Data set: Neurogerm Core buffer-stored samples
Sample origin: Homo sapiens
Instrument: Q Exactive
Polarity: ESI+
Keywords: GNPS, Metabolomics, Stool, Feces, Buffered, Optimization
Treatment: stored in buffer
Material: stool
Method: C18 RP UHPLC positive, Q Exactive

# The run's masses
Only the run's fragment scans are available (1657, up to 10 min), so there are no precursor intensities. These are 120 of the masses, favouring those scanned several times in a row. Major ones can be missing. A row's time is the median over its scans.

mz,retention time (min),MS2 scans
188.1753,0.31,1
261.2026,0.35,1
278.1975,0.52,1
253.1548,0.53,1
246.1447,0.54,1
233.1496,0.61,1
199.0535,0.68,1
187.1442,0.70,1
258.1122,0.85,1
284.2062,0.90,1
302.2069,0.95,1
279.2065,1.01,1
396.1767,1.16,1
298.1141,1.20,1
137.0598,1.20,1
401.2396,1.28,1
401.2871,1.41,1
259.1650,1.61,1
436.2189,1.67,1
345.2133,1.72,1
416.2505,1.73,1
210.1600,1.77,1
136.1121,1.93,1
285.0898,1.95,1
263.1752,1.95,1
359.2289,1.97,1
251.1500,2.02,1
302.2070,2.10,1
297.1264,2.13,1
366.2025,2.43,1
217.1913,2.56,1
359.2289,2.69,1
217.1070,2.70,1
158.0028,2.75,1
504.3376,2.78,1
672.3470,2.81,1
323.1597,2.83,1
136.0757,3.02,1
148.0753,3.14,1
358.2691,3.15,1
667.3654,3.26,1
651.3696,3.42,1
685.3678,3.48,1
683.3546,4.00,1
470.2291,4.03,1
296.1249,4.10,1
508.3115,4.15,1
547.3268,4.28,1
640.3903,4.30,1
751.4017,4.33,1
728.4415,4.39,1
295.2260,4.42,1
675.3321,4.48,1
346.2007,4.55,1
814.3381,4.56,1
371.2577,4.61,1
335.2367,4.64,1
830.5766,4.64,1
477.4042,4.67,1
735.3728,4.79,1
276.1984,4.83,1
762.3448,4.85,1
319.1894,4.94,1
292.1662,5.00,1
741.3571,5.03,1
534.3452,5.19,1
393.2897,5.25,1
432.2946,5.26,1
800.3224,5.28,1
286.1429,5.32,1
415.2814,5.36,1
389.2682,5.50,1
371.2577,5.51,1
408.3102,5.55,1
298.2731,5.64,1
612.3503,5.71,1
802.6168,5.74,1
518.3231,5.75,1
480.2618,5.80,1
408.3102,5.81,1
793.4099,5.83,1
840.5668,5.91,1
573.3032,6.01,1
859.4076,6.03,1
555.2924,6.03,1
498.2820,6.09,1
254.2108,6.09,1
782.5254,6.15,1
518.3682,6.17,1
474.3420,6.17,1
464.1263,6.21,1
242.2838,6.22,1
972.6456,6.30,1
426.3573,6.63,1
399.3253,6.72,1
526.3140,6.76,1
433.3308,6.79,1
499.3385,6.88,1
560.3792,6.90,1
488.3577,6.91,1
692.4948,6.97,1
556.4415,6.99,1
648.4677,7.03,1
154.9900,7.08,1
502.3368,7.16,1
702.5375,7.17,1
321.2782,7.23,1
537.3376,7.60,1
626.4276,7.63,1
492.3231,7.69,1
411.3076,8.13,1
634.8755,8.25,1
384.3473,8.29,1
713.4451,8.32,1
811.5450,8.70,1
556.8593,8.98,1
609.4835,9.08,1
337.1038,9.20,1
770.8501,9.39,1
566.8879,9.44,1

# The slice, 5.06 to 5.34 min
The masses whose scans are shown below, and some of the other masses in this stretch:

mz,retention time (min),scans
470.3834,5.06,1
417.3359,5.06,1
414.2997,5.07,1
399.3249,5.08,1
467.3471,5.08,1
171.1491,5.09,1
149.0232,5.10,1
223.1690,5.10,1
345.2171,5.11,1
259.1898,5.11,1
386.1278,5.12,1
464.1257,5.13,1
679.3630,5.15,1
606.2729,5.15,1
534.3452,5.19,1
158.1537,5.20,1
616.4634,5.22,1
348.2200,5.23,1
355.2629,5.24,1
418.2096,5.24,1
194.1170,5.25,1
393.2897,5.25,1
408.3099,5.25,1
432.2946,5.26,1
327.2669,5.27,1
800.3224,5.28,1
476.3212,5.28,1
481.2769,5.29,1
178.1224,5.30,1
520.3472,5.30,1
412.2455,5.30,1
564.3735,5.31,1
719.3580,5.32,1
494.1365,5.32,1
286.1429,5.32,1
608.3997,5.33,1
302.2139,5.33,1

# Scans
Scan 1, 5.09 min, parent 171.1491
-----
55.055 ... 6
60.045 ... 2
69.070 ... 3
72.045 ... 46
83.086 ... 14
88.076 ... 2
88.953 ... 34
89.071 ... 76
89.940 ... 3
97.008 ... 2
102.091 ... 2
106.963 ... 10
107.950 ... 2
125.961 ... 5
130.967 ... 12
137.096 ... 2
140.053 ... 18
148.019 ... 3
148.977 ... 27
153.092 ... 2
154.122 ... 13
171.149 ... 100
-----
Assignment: Ion formula C9H19N2O+; adduct and structure open.
Possible structures for C9H18N2O [M+H]+ (probability):
- 3-Cyclohexyl-1,1-dimethylurea, CN(C)C(=O)NC1CCCCC1, p=0.37
- something else, p=0.63
Annotated peaks:
- 55.055: C4H7+
- 72.045: C3H6NO+
- 83.086: C6H11+
- 89.071: C3H9N2O+
- 154.122: C9H16NO+
- 171.149: precursor

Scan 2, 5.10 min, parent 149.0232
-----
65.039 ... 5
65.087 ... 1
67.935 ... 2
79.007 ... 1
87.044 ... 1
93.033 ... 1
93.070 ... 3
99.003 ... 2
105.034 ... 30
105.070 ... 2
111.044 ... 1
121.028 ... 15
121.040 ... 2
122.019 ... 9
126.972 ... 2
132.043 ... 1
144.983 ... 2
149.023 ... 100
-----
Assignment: Ion formula C8H5O3+; adduct and structure open.
Annotated peaks:
- 65.039: C5H5+
- 93.033: C6H5O+
- 105.034: C7H5O+
- 121.028: C7H5O2+
- 149.023: precursor

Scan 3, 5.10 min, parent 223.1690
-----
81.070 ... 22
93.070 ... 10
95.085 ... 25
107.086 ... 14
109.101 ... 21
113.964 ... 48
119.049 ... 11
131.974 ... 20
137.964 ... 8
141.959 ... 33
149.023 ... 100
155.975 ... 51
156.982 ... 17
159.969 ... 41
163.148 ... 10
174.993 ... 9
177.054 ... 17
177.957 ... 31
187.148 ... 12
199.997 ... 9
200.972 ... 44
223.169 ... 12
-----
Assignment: Ion formula C14H23O2+; adduct and structure open. A better scan would help confirm this. Much of the strong signal is not assigned to this ion.

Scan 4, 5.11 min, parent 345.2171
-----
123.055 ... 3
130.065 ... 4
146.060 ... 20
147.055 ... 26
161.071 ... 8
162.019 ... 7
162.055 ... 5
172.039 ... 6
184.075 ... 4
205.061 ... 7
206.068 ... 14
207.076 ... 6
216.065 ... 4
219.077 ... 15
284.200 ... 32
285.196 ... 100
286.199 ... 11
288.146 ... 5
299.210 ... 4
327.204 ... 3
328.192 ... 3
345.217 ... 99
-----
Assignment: C20H29N2O3+; most likely C20H28N2O3 as [M+H]+. No structure assigned.
Annotated peaks:
- 146.060: C9H8NO+
- 147.055: C8H7N2O+
- 161.071: C9H9N2O+
- 162.055: C9H8NO2+
- 172.039: C10H6NO2+
- 205.061: C10H9N2O3+
- 206.068: C10H10N2O3+•
- 207.076: C10H11N2O3+
- 216.065: C12H10NO3+
- 219.077: C11H11N2O3+
- 284.200: C19H26NO+
- 285.196: C18H25N2O+
- 345.217: precursor

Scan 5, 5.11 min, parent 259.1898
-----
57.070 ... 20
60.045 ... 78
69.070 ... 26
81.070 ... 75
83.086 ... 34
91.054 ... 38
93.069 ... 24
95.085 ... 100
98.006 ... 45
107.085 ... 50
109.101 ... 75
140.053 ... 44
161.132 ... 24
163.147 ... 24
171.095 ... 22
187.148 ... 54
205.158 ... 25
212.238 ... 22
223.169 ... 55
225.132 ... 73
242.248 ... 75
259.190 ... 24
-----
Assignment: Ion formula C14H27O4+; adduct and structure open.
Possible structures for C14H26O4 [M+H]+ (probability):
- Tetradecanedioic acid, O=C(O)CCCCCCCCCCCCC(=O)O, p=0.36
- something else, p=0.64
Annotated peaks:
- 57.070: C4H9+
- 69.070: C5H9+
- 81.070: C6H9+
- 83.086: C6H11+
- 91.054: C7H7+
- 93.069: C7H9+
- 95.085: C7H11+
- 107.085: C8H11+
- 109.101: C8H13+
- 161.132: C12H17+
- 163.147: C12H19+
- 187.148: C14H19+
- 205.158: C14H21O+
- 223.169: C14H23O2+
- 259.190: precursor

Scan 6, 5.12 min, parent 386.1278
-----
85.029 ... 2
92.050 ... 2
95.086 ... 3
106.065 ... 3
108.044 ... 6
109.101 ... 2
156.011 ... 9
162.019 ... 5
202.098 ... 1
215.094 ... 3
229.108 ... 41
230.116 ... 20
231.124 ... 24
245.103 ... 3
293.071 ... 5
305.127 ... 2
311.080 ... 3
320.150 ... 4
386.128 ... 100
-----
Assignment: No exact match. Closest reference: Sulfapyrazole, Cc1cc(NS(=O)(=O)c2ccc(N)cc2)n(-c2ccccc2)n1 ([M+H]+ 329.1067), shifted by +57.0215 (+C2H3NO). So [M+H]+ of C18H19N5O3S. The formula is firmer than the structure.
Annotated peaks:
- 92.050: C6H6N+
- 106.065: C7H8N+
- 108.044: C6H6NO+
- 156.011: C6H6NO2S+
- 202.098: C11H12N3O+
- 215.094: C11H11N4O+
- 229.108: C12H13N4O+
- 230.116: C12H14N4O+•
- 231.124: C12H15N4O+
- 293.071: C12H13N4O3S+
- 386.128: precursor

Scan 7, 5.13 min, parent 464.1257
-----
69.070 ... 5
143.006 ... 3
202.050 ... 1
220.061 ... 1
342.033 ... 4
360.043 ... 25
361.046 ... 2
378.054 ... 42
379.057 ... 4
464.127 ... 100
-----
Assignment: C23H24ClFNO6+; most likely C23H23ClFNO6 as [M+H]+. No structure assigned. Class: Quinolines and derivatives.
Possible structures for C23H23ClFNO6 [M+H]+ (probability):
- COc1cc2c(cc1Cc1ccc(O)c(Cl)c1F)c(=O)c(C(=O)O)cn2C(CO)C(C)C, p=0.43
- COc1cc2c(cc1C(O)c1cccc(Cl)c1F)c(=O)c(C(=O)O)cn2C(CO)C(C)C, p=0.13
- COc1cc(Cc2cccc(Cl)c2F)c2c(c1)N(C(CO)C(C)C)C(=O)C(C(=O)O)C2=O, p=0.08
- COc1cc2c(cc1Cc1cccc(Cl)c1F)C(=O)C(C(=O)O)=C[N+]2([O-])C(CO)C(C)C, p=0.05
- COc1cc2c(cc1Cc1c(O)ccc(Cl)c1F)c(=O)c(C(=O)O)cn2C(CO)C(C)C, p=0.03
- something else, p=0.28
Annotated peaks:
- 69.070: C5H9+
- 143.006: C7H5ClF+
- 360.043: C18H12ClFNO4+
- 378.054: C18H14ClFNO5+
- 464.127: precursor

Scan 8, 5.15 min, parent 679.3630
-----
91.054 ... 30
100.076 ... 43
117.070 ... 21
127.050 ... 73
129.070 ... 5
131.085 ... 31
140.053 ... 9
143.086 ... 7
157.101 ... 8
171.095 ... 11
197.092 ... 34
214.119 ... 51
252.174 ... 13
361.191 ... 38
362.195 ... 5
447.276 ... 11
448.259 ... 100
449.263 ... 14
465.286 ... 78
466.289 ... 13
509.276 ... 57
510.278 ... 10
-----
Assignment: C36H51N6O5S+; most likely C36H50N6O5S as [M+H]+. No structure assigned.
Possible structures for C36H50N6O5S [M+H]+ (probability):
- CC(C)c1nc(CN(C)C(=O)NC(CCN2CCOCC2)C(=O)NC(CCC(Cc2ccccc2)NC(=O)O)Cc2ccccc2)cs1, p=0.45
- something else, p=0.55
Annotated peaks:
- 91.054: C7H7+
- 100.076: C5H10NO+
- 117.070: C9H9+
- 127.050: C5H7N2O2+
- 129.070: C10H9+
- 131.085: C10H11+
- 140.053: C7H10NS+
- 143.086: C11H11+
- 157.101: C12H13+
- 171.095: C8H15N2S+
- 197.092: C9H13N2O3+
- 214.119: C9H16N3O3+
- 509.276: C28H37N4O5+

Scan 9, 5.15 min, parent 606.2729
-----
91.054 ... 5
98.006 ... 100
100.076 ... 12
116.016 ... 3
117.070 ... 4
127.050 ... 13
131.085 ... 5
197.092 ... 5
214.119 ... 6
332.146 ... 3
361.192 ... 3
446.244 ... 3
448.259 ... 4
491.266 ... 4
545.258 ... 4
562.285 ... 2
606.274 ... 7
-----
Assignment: Small ions: 131.085 C10H11+, 127.050 C5H7N2O2+, 100.076 C5H10NO+. Formula: undetermined. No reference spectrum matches.

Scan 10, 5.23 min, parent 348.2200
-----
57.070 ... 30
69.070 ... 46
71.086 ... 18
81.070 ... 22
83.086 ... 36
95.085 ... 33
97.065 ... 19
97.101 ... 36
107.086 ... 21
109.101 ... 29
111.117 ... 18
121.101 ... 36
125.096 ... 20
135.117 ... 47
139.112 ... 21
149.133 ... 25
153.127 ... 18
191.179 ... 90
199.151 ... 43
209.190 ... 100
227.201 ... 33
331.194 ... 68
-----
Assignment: Ion formula C17H34NO4S+; adduct and structure open.
Annotated peaks:
- 57.070: C4H9+
- 69.070: C5H9+
- 71.086: C5H11+
- 81.070: C6H9+
- 83.086: C6H11+
- 95.085: C7H11+
- 97.065: C6H9O+
- 97.101: C7H13+
- 107.086: C8H11+
- 109.101: C8H13+
- 111.117: C8H15+
- 121.101: C9H13+
- 125.096: C8H13O+
- 135.117: C10H15+
- 139.112: C9H15O+
- 149.133: C11H17+
- 153.127: C10H17O+
- 191.179: C14H23+
- 199.151: C12H23S+
- 209.190: C14H25O+
- 227.201: C14H27O2+
- 331.194: C17H31O4S+

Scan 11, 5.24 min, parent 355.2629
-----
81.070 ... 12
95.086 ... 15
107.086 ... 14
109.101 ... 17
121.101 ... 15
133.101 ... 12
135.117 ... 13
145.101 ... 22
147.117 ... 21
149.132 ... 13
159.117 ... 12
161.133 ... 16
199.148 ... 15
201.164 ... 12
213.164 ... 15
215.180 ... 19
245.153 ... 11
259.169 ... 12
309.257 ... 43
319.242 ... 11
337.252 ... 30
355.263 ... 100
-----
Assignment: Ion formula C24H35O2+; adduct and structure open. Class: Steroids and steroid derivatives.
Annotated peaks:
- 81.070: C6H9+
- 95.086: C7H11+
- 107.086: C8H11+
- 109.101: C8H13+
- 121.101: C9H13+
- 133.101: C10H13+
- 135.117: C10H15+
- 145.101: C11H13+
- 147.117: C11H15+
- 149.132: C11H17+
- 159.117: C12H15+
- 161.133: C12H17+
- 199.148: C15H19+
- 201.164: C15H21+
- 213.164: C16H21+
- 215.180: C16H23+
- 245.153: C16H21O2+
- 259.169: C17H23O2+
- 309.257: C23H33+
- 319.242: C24H31+
- 337.252: C24H33O+
- 355.263: precursor

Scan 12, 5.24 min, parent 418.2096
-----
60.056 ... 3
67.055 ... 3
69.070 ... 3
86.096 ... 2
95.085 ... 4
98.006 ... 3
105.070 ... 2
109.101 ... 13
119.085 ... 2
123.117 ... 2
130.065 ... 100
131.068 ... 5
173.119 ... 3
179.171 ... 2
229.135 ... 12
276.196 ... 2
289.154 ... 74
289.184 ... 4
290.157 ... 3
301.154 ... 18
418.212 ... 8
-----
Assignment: C25H28N3O3+; most likely C25H27N3O3 as [M+H]+. No structure assigned.
Annotated peaks:
- 109.101: C8H13+
- 130.065: C9H8N+
- 289.154: C16H21N2O3+
- 301.154: C17H21N2O3+
- 418.212: precursor

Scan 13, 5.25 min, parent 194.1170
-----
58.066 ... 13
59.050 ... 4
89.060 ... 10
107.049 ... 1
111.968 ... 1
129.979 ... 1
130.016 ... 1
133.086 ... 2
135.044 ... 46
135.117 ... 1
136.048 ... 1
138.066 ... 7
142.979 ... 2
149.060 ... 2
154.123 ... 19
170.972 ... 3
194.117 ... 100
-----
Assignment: Ion formula C11H16NO2+; adduct and structure open.
Possible structures (probability):
- (3-carboxyphenyl)methyl-trimethylazanium, C[N+](C)(C)Cc1cccc(C(=O)O)c1 as [M]+, p=0.22
- (4-carboxyphenyl)methyl-trimethylazanium, C[N+](C)(C)Cc1ccc(C(=O)O)cc1 as [M]+, p=0.17
- 1,3-Benzodioxolylbutanamine, CCC(N)Cc1ccc2c(c1)OCO2 as [M+H]+, p=0.11
- C[N+](C)(C)CC(=O)c1ccc(O)cc1 as [M]+ (in silico), p=0.03
- something else, p=0.47
Annotated peaks:
- 58.066: C3H8N+
- 59.050: C3H7O+
- 135.044: C8H7O2+
- 149.060: C9H9O2+
- 194.117: precursor

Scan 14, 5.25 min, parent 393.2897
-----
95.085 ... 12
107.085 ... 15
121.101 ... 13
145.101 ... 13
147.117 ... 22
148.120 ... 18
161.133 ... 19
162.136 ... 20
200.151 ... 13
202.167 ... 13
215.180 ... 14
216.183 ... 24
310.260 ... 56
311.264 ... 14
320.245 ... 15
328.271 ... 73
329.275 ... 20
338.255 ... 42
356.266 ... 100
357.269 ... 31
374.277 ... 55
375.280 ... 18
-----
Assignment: Small ions: 161.133 C12H17+, 147.117 C11H15+, 145.101 C11H13+, 121.101 C9H13+, 107.085 C8H11+, 95.085 C7H11+. Formula: undetermined. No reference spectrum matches.

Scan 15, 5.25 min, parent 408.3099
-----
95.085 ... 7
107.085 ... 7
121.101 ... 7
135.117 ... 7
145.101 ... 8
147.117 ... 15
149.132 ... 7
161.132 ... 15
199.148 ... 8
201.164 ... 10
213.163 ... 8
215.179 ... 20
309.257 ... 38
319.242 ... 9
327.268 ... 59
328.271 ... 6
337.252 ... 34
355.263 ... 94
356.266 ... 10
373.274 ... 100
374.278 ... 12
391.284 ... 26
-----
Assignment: Tentatively 12-Ketolithocholic acid, CC(CCC(=O)O)C1CCC2C3CCC4CC(O)CCC4(C)C3CC(=O)C12C (C24H38O4, [M+NH4]+). Class: Steroids and steroid derivatives.
Possible structures for C24H38O4 [M+NH4]+ (probability):
- 12-Ketolithocholic acid, CC(CCC(=O)O)C1CCC2C3CCC4CC(O)CCC4(C)C3CC(=O)C12C, p=0.57
- 7beta-Hydroxy-12-oxo-5beta-cholan-24-oic Acid, CC(CCC(=O)O)C1CCC2C3C(O)CC4CCCCC4(C)C3CC(=O)C12C, p=0.07
- 3a,7k-chenodeoxy-cholic-acid, CC(CCC(=O)O)C1CCC2C3C(=O)CC4CC(O)CCC4(C)C3CCC12C, p=0.06
- something else, p=0.30
Annotated peaks:
- 95.085: C7H11+
- 107.085: C8H11+
- 121.101: C9H13+
- 135.117: C10H15+
- 145.101: C11H13+
- 147.117: C11H15+
- 149.132: C11H17+
- 161.132: C12H17+
- 199.148: C15H19+
- 201.164: C15H21+
- 213.163: C16H21+
- 215.179: C16H23+
- 309.257: C23H33+
- 319.242: C24H31+
- 327.268: C23H35O+
- 337.252: C24H33O+
- 355.263: C24H35O2+
- 373.274: C24H37O3+
- 391.284: C24H39O4+

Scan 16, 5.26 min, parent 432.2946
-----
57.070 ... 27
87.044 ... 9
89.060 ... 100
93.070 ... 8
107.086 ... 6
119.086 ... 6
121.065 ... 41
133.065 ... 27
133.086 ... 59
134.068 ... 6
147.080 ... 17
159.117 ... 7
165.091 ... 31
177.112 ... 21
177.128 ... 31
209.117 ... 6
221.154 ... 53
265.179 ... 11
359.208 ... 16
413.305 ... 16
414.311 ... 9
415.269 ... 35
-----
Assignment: C22H42NO7+; most likely C22H38O7 as [M+NH4]+. No structure assigned. Class: Benzene and substituted derivatives.
Possible structures for C22H38O7 [M+NH4]+ (probability):
- CC(C)(C)c1ccc(OCCOCCOCCOCCOCCOCCO)cc1 (in silico), p=0.20
- something else, p=0.80
Annotated peaks:
- 57.070: C4H9+
- 87.044: C4H7O2+
- 89.060: C4H9O2+
- 93.070: C7H9+
- 107.086: C8H11+
- 119.086: C9H11+
- 121.065: C8H9O+
- 133.065: C9H9O+
- 133.086: C6H13O3+
- 147.080: C10H11O+
- 159.117: C12H15+
- 165.091: C10H13O2+
- 177.112: C8H17O4+
- 177.128: C12H17O+
- 209.117: C12H17O3+
- 221.154: C14H21O2+
- 359.208: C18H31O7+
- 415.269: C22H39O7+

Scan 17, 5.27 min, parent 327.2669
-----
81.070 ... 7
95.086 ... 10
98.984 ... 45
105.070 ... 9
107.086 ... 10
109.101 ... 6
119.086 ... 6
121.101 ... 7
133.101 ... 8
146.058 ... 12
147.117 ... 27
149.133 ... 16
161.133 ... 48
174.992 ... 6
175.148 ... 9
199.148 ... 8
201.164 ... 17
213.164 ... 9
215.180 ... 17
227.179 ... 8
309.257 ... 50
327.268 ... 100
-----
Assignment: Ion formula C23H35O+; adduct and structure open.
Annotated peaks:
- 81.070: C6H9+
- 95.086: C7H11+
- 105.070: C8H9+
- 107.086: C8H11+
- 109.101: C8H13+
- 119.086: C9H11+
- 121.101: C9H13+
- 133.101: C10H13+
- 147.117: C11H15+
- 149.133: C11H17+
- 161.133: C12H17+
- 175.148: C13H19+
- 199.148: C15H19+
- 201.164: C15H21+
- 213.164: C16H21+
- 215.180: C16H23+
- 227.179: C17H23+
- 309.257: C23H33+
- 327.268: precursor

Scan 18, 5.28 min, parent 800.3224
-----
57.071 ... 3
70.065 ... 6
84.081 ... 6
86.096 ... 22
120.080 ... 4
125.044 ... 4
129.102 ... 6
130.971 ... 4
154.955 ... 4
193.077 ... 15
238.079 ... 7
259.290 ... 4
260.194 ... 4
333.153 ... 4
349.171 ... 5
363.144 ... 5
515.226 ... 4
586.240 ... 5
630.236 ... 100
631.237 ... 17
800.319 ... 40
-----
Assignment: Ion formula probably C39H51N7NaO6S2+. Class: Carboxylic acids and derivatives.
Possible structures for C39H51N7O6S2 [M+Na]+ (probability):
- CC(C)c1nc(CN(C)C(=O)NC(CCN(C=O)CCO)C(=O)NC(CCC(Cc2ccccc2)NC(=O)OCc2cncs2)Cc2ccccc2)cs1, p=0.13
- CC(C)c1nc(CN(C)C(O)NC(CCN2CCOC2=O)C(=O)NC(CCC(Cc2ccccc2)NC(=O)OCc2cncs2)Cc2ccccc2)cs1, p=0.07
- something else, p=0.80
Annotated peaks:
- 70.065: C4H8N+
- 84.081: C5H10N+
- 86.096: C5H12N+
- 120.080: C8H10N+
- 129.102: C6H13N2O+
- 193.077: C8H14N2NaS+
- 800.319: precursor

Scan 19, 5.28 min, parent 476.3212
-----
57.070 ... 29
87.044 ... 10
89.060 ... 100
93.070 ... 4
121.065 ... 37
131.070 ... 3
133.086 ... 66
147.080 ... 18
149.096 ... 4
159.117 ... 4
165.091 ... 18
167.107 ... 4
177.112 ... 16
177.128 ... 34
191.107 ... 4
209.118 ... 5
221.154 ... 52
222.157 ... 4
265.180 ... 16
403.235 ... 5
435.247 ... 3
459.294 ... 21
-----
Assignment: C24H46NO8+; most likely C24H42O8 as [M+NH4]+. No structure assigned.
Possible structures for C24H42O8 [M+NH4]+ (probability):
- CC(C)(C)c1ccc(OCCOCCOCCOCCOCCOCCOCCO)cc1 (in silico), p=0.12
- CCC(C)c1ccc(OCCOCCOCCOCCOCCOCCOCCO)cc1 (in silico), p=0.03
- something else, p=0.85
Annotated peaks:
- 57.070: C4H9+
- 87.044: C4H7O2+
- 89.060: C4H9O2+
- 121.065: C8H9O+
- 133.086: C6H13O3+
- 147.080: C10H11O+
- 165.091: C10H13O2+
- 177.112: C8H17O4+
- 177.128: C12H17O+
- 209.118: C12H17O3+
- 221.154: C14H21O2+
- 459.294: C24H43O8+

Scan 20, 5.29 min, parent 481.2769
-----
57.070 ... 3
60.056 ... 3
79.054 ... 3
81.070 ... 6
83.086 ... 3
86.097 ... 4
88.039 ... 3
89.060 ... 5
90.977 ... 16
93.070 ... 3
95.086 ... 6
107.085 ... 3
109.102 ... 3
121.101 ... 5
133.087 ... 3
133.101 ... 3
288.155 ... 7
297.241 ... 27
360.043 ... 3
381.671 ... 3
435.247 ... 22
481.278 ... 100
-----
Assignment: Elutes with scan 19, and the two masses fit one molecule, C24H42O8, as [M+NH4]+ there and [M+Na]+ here. From this scan alone: Small ions: 133.101 C10H13+, 133.087 C6H13O3+, 121.101 C9H13+, 109.102 C8H13+, 107.085 C8H11+, 95.086 C7H11+, 93.070 C7H9+, 89.060 C4H9O2+, 88.039 C3H6NO2+, 86.097 C5H12N+, 83.086 C6H11+, 81.070 C6H9+, 79.054 C6H7+, 57.070 C4H9+. Commonly read as 89.060 (polyethylene glycol unit), though other structures fit. Formula: undetermined. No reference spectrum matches.

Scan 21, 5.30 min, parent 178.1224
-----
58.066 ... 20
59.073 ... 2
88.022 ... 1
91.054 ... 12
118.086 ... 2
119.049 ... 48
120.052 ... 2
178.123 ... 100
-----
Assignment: Ion formula C11H16NO+; adduct and structure open. Class: Benzene and substituted derivatives.
Possible structures for C11H16NO [M]+ (probability):
- (3-formylphenyl)methyl-trimethylazanium, C[N+](C)(C)Cc1cccc(C=O)c1, p=0.34
- (2-formylphenyl)methyl-trimethylazanium, C[N+](C)(C)Cc1ccccc1C=O, p=0.27
- trimethyl(phenacyl)azanium, C[N+](C)(C)CC(=O)c1ccccc1, p=0.16
- (4-formylphenyl)methyl-trimethylazanium, C[N+](C)(C)Cc1ccc(C=O)cc1, p=0.04
- something else, p=0.19
Annotated peaks:
- 58.066: C3H8N+
- 91.054: C7H7+
- 119.049: C8H7O+
- 178.123: precursor

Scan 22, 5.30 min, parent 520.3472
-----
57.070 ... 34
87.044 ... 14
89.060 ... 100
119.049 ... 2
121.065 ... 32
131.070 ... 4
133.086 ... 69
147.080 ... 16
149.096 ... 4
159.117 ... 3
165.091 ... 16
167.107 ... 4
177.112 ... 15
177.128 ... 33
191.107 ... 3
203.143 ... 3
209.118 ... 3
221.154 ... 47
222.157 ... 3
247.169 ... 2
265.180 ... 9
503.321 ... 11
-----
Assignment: C26H50NO9+; most likely C26H46O9 as [M+NH4]+. No structure assigned.
Annotated peaks:
- 57.070: C4H9+
- 87.044: C4H7O2+
- 89.060: C4H9O2+
- 121.065: C8H9O+
- 131.070: C6H11O3+
- 133.086: C6H13O3+
- 147.080: C10H11O+
- 149.096: C10H13O+
- 165.091: C10H13O2+
- 167.107: C10H15O2+
- 177.112: C8H17O4+
- 177.128: C12H17O+
- 221.154: C14H21O2+
- 265.180: C16H25O3+
- 503.321: C26H47O9+

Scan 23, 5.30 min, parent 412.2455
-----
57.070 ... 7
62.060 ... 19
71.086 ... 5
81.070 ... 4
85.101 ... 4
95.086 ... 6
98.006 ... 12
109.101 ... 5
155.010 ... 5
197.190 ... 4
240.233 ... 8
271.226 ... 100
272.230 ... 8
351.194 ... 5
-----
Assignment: Level 3: LPE 13:0 | C18H38NO7P | [M+H]+.
Annotated peaks:
- 57.070: C4H9+
- 62.060: C2H8NO+
- 71.086: C5H11+
- 81.070: C6H9+
- 85.101: C6H13+
- 95.086: C7H11+
- 109.101: C8H13+
- 155.010: C3H8O5P+
- 197.190: C13H25O+
- 240.233: C15H30NO+
- 271.226: C16H31O3+
- 351.194: C16H32O6P+

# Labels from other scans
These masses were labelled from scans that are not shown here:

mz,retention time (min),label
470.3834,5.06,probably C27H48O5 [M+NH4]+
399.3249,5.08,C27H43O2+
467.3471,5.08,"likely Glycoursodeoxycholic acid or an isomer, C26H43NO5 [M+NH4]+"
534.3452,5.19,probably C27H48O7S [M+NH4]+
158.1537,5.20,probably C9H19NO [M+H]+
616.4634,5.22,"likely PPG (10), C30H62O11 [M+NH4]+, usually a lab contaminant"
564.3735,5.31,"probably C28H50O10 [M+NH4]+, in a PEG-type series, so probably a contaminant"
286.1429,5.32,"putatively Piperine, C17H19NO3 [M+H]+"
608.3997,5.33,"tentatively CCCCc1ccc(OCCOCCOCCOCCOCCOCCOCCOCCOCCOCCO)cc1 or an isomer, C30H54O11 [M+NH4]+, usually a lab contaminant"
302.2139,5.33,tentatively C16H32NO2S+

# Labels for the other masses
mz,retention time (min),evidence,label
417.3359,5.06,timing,probably [M+H-2H2O]+ of the molecule that gives 470.3834 (C27H48O5)
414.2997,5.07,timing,probably [M+H-2H2O]+ of the molecule that gives 467.3471 (likely Glycoursodeoxycholic acid or an isomer)
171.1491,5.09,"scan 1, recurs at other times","C9H19N2O+ (perhaps background, or a peak's tail)"
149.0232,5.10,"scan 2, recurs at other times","C8H5O3+ (perhaps background, or a peak's tail)"
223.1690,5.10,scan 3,probably C14H23O2+ (the spectrum may be mixed)
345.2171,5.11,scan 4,probably C20H28N2O3 [M+H]+
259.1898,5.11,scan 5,C14H27O4+
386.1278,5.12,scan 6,probably C18H19N5O3S [M+H]+
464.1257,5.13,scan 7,probably C23H23ClFNO6 [M+H]+
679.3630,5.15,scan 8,probably C36H50N6O5S [M+H]+
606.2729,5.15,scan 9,no label
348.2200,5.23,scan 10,C17H34NO4S+
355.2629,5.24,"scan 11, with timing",probably [M+H-2H2O]+ of the molecule that gives 408.3099 (tentatively 12-Ketolithocholic acid)
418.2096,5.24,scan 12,probably C25H27N3O3 [M+H]+
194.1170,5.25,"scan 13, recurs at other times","C11H16NO2+ (perhaps background, or a peak's tail)"
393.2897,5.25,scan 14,no label
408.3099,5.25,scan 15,"tentatively 12-Ketolithocholic acid, C24H38O4 [M+NH4]+"
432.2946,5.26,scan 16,"probably C22H38O7 [M+NH4]+, in a PEG-type series, so probably a contaminant"
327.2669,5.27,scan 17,C23H35O+
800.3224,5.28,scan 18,tentatively C39H51N7NaO6S2+
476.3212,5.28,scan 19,"probably C24H42O8 [M+NH4]+, in a PEG-type series, so probably a contaminant"
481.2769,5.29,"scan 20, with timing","probably [M+Na]+ of the molecule that gives 476.3212 (C24H42O8), in a PEG-type series, so probably a contaminant"
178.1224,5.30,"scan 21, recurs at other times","C11H16NO+ (perhaps background, or a peak's tail)"
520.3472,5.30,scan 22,"probably C26H46O9 [M+NH4]+, in a PEG-type series, so probably a contaminant"
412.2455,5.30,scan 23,"LPE 13:0, C18H38NO7P [M+H]+"
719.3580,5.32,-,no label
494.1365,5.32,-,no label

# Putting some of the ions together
- At 5.06 min, 2 masses probably come from one molecule, C27H48O5: 470.3834 [M+NH4]+ and 417.3359 [M+H-2H2O]+.
- At 5.08 min, 2 masses probably come from one molecule, likely Glycoursodeoxycholic acid or an isomer (C26H43NO5): 467.3471 [M+NH4]+ and 414.2997 [M+H-2H2O]+.
- At 5.25 min, 2 masses probably come from one molecule, tentatively 12-Ketolithocholic acid (C24H38O4): 408.3099 [M+NH4]+ and 355.2629 [M+H-2H2O]+.
- At 5.28 min, 2 masses probably come from one molecule, C24H42O8, in a PEG-type series, so probably a contaminant: 476.3212 [M+NH4]+ and 481.2769 [M+Na]+.